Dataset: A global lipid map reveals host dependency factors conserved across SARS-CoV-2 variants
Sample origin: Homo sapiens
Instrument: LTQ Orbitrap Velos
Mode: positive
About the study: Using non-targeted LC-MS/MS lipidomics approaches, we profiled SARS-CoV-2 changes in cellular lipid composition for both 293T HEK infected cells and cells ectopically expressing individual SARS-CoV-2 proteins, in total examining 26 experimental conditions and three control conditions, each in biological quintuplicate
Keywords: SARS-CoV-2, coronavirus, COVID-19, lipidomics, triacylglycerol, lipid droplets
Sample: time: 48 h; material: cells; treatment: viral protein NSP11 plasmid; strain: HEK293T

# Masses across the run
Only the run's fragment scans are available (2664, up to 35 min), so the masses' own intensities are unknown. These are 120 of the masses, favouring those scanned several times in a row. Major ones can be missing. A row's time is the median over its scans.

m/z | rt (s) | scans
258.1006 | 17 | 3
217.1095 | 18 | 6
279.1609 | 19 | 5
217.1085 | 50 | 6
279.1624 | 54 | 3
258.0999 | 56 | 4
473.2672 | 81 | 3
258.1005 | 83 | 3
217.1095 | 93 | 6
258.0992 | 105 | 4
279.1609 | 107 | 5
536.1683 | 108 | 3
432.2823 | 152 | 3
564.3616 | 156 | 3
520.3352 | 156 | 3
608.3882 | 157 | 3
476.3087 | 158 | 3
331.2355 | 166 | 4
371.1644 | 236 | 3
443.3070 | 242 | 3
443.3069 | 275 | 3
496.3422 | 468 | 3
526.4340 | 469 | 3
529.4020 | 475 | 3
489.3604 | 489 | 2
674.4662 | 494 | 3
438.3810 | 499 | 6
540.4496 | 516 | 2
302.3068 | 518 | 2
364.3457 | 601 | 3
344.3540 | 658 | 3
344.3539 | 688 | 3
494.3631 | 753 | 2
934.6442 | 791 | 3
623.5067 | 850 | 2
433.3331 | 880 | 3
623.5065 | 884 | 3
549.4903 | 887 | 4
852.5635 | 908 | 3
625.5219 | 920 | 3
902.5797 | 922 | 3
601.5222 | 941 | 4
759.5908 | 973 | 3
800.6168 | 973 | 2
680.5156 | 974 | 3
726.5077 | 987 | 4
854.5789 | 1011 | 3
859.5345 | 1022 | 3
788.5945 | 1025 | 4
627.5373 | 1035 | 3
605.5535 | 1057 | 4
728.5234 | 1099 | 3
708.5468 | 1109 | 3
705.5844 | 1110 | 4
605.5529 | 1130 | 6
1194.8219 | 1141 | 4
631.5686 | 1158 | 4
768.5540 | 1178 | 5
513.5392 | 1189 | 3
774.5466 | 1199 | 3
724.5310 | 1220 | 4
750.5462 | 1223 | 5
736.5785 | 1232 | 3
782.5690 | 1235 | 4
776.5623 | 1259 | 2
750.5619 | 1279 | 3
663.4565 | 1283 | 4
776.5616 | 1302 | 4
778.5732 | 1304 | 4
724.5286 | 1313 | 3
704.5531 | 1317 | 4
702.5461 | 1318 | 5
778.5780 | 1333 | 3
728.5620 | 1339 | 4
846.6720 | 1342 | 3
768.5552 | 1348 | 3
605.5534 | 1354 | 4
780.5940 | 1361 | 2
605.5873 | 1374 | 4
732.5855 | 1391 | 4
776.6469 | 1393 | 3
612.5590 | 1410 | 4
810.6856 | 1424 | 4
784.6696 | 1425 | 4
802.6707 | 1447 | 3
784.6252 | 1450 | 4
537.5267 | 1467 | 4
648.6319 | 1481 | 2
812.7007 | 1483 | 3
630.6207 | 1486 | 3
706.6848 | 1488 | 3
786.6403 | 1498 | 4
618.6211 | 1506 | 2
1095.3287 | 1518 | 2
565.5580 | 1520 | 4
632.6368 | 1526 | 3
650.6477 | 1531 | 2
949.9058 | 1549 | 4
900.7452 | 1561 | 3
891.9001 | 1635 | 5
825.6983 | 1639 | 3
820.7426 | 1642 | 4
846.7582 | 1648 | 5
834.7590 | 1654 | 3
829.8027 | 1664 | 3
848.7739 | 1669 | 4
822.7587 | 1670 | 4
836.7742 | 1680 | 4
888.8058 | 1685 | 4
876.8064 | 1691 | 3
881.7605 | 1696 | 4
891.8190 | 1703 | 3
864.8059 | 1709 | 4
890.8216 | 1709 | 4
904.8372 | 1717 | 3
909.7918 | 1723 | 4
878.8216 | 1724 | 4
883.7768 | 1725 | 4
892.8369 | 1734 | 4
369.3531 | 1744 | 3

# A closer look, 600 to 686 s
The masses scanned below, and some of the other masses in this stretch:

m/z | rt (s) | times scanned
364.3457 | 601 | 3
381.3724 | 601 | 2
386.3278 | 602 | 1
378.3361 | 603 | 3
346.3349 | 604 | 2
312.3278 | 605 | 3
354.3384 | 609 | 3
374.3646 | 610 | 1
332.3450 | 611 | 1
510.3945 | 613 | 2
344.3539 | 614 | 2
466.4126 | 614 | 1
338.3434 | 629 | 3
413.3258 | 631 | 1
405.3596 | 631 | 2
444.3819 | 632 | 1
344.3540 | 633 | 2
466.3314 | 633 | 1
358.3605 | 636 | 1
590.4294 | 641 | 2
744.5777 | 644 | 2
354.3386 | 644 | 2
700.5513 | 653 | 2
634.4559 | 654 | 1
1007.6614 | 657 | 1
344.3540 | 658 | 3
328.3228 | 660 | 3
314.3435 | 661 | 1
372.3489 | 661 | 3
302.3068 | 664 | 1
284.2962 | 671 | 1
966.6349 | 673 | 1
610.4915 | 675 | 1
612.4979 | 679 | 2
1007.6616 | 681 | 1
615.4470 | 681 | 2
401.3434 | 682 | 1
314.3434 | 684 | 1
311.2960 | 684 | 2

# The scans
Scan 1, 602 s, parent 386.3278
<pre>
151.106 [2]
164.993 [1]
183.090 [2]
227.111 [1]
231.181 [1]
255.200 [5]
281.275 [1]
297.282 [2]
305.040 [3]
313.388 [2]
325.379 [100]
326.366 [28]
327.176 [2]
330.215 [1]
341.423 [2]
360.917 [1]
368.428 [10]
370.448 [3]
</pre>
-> Tentative composition C22H44NO4+. A better scan would help confirm this. Much of the strong signal is not assigned to this ion.

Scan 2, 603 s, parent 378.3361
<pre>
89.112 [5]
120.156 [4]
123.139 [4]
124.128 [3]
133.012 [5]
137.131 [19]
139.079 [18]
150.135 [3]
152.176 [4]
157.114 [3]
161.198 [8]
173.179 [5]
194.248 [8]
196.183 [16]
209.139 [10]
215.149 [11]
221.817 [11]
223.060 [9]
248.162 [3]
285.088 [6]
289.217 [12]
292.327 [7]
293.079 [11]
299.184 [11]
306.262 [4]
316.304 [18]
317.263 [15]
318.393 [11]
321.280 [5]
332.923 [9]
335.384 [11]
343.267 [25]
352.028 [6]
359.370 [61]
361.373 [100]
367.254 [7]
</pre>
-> Tentative composition C22H45NNaO2+. Another ion of the same compound would help confirm this. Much of the strong signal is not assigned to this ion.

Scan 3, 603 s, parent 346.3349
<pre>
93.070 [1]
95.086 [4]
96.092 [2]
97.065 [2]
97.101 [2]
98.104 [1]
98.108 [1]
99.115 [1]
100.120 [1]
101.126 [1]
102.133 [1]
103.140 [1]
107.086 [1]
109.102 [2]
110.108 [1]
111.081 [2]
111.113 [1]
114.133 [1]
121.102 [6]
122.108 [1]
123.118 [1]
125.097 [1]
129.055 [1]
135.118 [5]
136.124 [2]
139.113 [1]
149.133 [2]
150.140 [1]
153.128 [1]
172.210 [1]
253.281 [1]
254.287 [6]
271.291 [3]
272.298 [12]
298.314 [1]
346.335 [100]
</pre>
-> Fragments with one fitting formula: 135.118 C10H15+, 125.097 C8H13O+, 123.118 C9H15+, 121.102 C9H13+, 111.081 C7H11O+, 109.102 C8H13+, 107.086 C8H11+, 97.101 C7H13+, 97.065 C6H9O+, 95.086 C7H11+, 93.070 C7H9+.

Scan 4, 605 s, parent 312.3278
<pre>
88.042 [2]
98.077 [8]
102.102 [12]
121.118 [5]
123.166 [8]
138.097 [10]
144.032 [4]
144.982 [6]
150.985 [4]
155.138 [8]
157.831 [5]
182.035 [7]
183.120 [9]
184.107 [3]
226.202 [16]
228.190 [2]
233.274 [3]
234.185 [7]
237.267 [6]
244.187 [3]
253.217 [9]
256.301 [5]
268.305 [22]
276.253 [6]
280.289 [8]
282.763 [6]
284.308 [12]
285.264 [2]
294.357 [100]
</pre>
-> Tentative composition C20H42NO+. A better scan would help confirm this. Much of the strong signal is not assigned to this ion.

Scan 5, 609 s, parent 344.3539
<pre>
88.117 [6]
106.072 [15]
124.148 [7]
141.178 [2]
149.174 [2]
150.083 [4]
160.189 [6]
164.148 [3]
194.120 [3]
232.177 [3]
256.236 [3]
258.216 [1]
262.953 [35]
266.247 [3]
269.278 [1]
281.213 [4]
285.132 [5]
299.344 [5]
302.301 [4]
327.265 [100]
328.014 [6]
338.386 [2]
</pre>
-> Tentative composition C21H46NO2+. Much of the strong signal is not assigned to this ion.

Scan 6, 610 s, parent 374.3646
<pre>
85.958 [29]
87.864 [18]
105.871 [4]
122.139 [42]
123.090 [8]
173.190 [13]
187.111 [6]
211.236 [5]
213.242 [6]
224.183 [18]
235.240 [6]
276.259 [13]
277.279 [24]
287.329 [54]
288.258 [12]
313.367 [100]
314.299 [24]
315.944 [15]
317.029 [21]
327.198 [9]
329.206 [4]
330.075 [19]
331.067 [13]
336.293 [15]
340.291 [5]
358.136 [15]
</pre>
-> Tentative composition C22H48NO3+. Much of the strong signal is not assigned to this ion.

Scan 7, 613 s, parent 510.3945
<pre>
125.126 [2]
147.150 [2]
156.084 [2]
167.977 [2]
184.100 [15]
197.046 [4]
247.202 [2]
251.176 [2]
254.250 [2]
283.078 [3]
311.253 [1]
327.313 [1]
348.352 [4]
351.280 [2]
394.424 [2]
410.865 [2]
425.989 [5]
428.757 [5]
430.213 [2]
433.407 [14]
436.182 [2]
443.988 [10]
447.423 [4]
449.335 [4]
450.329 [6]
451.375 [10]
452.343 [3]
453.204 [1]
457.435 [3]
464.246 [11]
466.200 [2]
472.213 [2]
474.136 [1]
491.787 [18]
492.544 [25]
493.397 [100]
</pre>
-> Tentative composition C26H57NO6P+. Much of the strong signal is not assigned to this ion.

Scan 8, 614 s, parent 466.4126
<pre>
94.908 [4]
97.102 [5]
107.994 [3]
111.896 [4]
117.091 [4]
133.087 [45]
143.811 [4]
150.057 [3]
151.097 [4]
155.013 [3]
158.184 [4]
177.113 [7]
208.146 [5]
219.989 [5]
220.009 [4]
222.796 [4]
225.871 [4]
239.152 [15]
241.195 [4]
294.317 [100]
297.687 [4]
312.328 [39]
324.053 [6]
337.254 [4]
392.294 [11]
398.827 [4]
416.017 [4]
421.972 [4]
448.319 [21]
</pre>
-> Tentative composition C25H56NO6+. Much of the strong signal is not assigned to this ion.

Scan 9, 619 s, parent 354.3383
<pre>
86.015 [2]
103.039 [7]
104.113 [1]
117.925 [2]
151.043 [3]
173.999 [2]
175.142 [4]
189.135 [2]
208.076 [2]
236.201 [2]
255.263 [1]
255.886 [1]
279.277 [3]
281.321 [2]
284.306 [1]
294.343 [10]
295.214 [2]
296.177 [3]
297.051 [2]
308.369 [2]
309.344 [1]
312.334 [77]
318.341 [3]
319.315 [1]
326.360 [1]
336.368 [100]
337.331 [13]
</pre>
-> Tentative composition C22H44NO2+. Much of the strong signal is not assigned to this ion.

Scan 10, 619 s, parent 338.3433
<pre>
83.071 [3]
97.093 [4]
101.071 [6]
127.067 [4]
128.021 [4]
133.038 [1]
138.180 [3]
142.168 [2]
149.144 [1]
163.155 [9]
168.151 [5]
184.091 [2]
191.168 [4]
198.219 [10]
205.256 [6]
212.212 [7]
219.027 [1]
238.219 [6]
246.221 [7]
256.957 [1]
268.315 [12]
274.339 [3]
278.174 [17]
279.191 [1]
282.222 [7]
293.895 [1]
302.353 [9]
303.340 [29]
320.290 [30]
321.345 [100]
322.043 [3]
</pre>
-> Tentative composition C22H44NO+. A better scan would help confirm this. Much of the strong signal is not assigned to this ion.

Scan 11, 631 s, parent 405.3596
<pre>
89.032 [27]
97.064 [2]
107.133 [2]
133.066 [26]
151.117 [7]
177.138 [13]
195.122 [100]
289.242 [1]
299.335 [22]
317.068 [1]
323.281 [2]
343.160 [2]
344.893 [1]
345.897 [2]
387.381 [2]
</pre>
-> Ion formula C23H49O5+; adduct and structure open. A better scan would help confirm this.

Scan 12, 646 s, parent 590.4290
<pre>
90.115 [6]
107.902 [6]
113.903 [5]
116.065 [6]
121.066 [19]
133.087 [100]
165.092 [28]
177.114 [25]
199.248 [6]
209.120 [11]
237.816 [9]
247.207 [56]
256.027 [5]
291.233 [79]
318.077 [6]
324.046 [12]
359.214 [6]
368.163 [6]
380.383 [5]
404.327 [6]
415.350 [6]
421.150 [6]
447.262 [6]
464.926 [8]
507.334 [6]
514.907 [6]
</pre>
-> Tentatively CCCCCCCCCc1ccc(OCCOCCOCCOCCOCCOCCOCCOCCO)cc1 or a related isomer (C31H56O9, [M+NH4]+). Estimated probability 0.52.
Annotated peaks: 121.066 C8H9O+; 165.092 C10H13O2+; 209.120 C15H15N+•; 247.207 C17H27O+; 291.233 C19H31O2+; 447.262 C22H39O9+
Structure candidates for C31H56O9 [M+NH4]+, most likely first: CCCCCCCCCc1ccc(OCCOCCOCCOCCOCCOCCOCCOCCO)cc1 (0.33); CCC(C)CCC(CC)c1ccc(OCCOCCOCCOCCOCCOCCOCCOCCO)cc1 (0.04); CCCCCCC(C)(C)c1ccc(OCCOCCOCCOCCOCCOCCOCCOCCO)cc1 (0.04); CCCCC(CCCC)c1ccc(OCCOCCOCCOCCOCCOCCOCCOCCO)cc1 (0.03); something else (0.56)

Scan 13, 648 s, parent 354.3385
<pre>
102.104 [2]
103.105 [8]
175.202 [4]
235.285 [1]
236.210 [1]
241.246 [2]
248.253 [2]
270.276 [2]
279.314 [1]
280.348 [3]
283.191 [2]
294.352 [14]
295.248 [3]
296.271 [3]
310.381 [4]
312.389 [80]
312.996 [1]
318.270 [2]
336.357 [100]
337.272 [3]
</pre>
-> Tentative composition C22H44NO2+. A better scan would help confirm this. Much of the strong signal is not assigned to this ion.

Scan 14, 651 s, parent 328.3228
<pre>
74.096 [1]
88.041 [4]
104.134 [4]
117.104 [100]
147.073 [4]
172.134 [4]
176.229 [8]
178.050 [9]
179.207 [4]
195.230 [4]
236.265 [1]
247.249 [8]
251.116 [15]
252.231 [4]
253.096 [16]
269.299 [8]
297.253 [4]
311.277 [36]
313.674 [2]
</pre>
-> Tentative composition C20H42NO2+. Much of the strong signal is not assigned to this ion.

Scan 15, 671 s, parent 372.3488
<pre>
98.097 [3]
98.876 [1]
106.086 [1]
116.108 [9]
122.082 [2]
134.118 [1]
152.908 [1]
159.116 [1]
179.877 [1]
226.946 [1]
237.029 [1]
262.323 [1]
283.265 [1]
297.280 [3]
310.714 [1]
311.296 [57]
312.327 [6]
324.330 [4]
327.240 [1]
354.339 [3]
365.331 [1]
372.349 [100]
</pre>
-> Ion C22H46NO3+, likely [M+H]+ of C22H45NO3; structure open. Estimated probability 0.72.
Annotated peaks: 98.097 C6H12N+; 116.108 C6H14NO+; 297.280 C19H37O2+; 311.296 C20H39O2+; 312.327 C20H42NO+; 354.339 C22H44NO2+; 372.349 precursor
Structure candidates for C22H45NO3 [M+H]+, most likely first: N,N-bis(2-hydroxyethyl)octadecanamide, CCCCCCCCCCCCCCCCCC(=O)N(CCO)CCO (0.17); 2-(2-hydroxyethylamino)ethyl octadecanoate, CCCCCCCCCCCCCCCCCC(=O)OCCNCCO (0.07); something else (0.76)

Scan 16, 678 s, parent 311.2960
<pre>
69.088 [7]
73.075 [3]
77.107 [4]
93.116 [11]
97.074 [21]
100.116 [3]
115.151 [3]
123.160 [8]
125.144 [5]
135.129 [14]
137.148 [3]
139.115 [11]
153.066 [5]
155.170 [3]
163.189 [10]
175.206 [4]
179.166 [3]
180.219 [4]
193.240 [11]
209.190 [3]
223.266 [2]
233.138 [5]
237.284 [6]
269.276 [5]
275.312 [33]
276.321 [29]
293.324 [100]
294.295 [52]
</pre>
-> Tentative composition C20H39O2+. Much of the strong signal is not assigned to this ion.

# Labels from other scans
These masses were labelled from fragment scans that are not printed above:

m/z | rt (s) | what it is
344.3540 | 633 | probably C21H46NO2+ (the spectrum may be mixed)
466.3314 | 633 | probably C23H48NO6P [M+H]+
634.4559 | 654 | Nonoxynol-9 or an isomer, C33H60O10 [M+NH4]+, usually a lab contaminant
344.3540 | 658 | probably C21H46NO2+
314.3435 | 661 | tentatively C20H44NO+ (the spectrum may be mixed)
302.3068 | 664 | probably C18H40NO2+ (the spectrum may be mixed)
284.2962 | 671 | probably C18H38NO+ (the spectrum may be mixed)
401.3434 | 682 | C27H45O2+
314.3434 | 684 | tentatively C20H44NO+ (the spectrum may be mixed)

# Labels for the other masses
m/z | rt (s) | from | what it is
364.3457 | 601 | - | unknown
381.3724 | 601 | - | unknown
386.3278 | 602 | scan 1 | tentatively C22H44NO4+ (the spectrum may be mixed)
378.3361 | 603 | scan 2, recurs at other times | tentatively C22H45NNaO2+ (the spectrum may be mixed) (perhaps background, or a peak's tail)
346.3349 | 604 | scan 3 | unknown
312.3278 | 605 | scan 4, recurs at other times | tentatively C20H42NO+ (the spectrum may be mixed) (perhaps background, or a peak's tail)
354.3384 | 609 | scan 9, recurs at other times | tentatively C22H44NO2+ (the spectrum may be mixed) (perhaps background, or a peak's tail)
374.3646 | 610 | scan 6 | tentatively C22H48NO3+ (the spectrum may be mixed)
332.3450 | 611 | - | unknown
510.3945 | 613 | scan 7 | tentatively C26H57NO6P+ (the spectrum may be mixed)
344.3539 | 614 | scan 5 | tentatively C21H46NO2+ (the spectrum may be mixed)
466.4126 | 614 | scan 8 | tentatively C25H56NO6+ (the spectrum may be mixed)
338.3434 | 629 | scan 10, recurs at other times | tentatively C22H44NO+ (the spectrum may be mixed) (perhaps background, or a peak's tail)
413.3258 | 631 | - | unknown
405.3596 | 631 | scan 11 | probably C23H49O5+
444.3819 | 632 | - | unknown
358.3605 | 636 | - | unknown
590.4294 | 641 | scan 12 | tentatively CCCCCCCCCc1ccc(OCCOCCOCCOCCOCCOCCOCCOCCO)cc1 or an isomer, C31H56O9 [M+NH4]+, usually a lab contaminant
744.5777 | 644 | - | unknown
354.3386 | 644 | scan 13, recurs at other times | tentatively C22H44NO2+ (the spectrum may be mixed) (perhaps background, or a peak's tail)
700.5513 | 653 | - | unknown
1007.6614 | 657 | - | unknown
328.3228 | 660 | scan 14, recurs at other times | tentatively C20H42NO2+ (the spectrum may be mixed) (perhaps background, or a peak's tail)
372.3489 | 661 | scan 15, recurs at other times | probably C22H45NO3 [M+H]+ (perhaps background, or a peak's tail)
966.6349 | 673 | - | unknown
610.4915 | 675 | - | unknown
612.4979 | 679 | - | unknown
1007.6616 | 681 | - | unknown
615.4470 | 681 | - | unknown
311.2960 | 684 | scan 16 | tentatively C20H39O2+ (the spectrum may be mixed)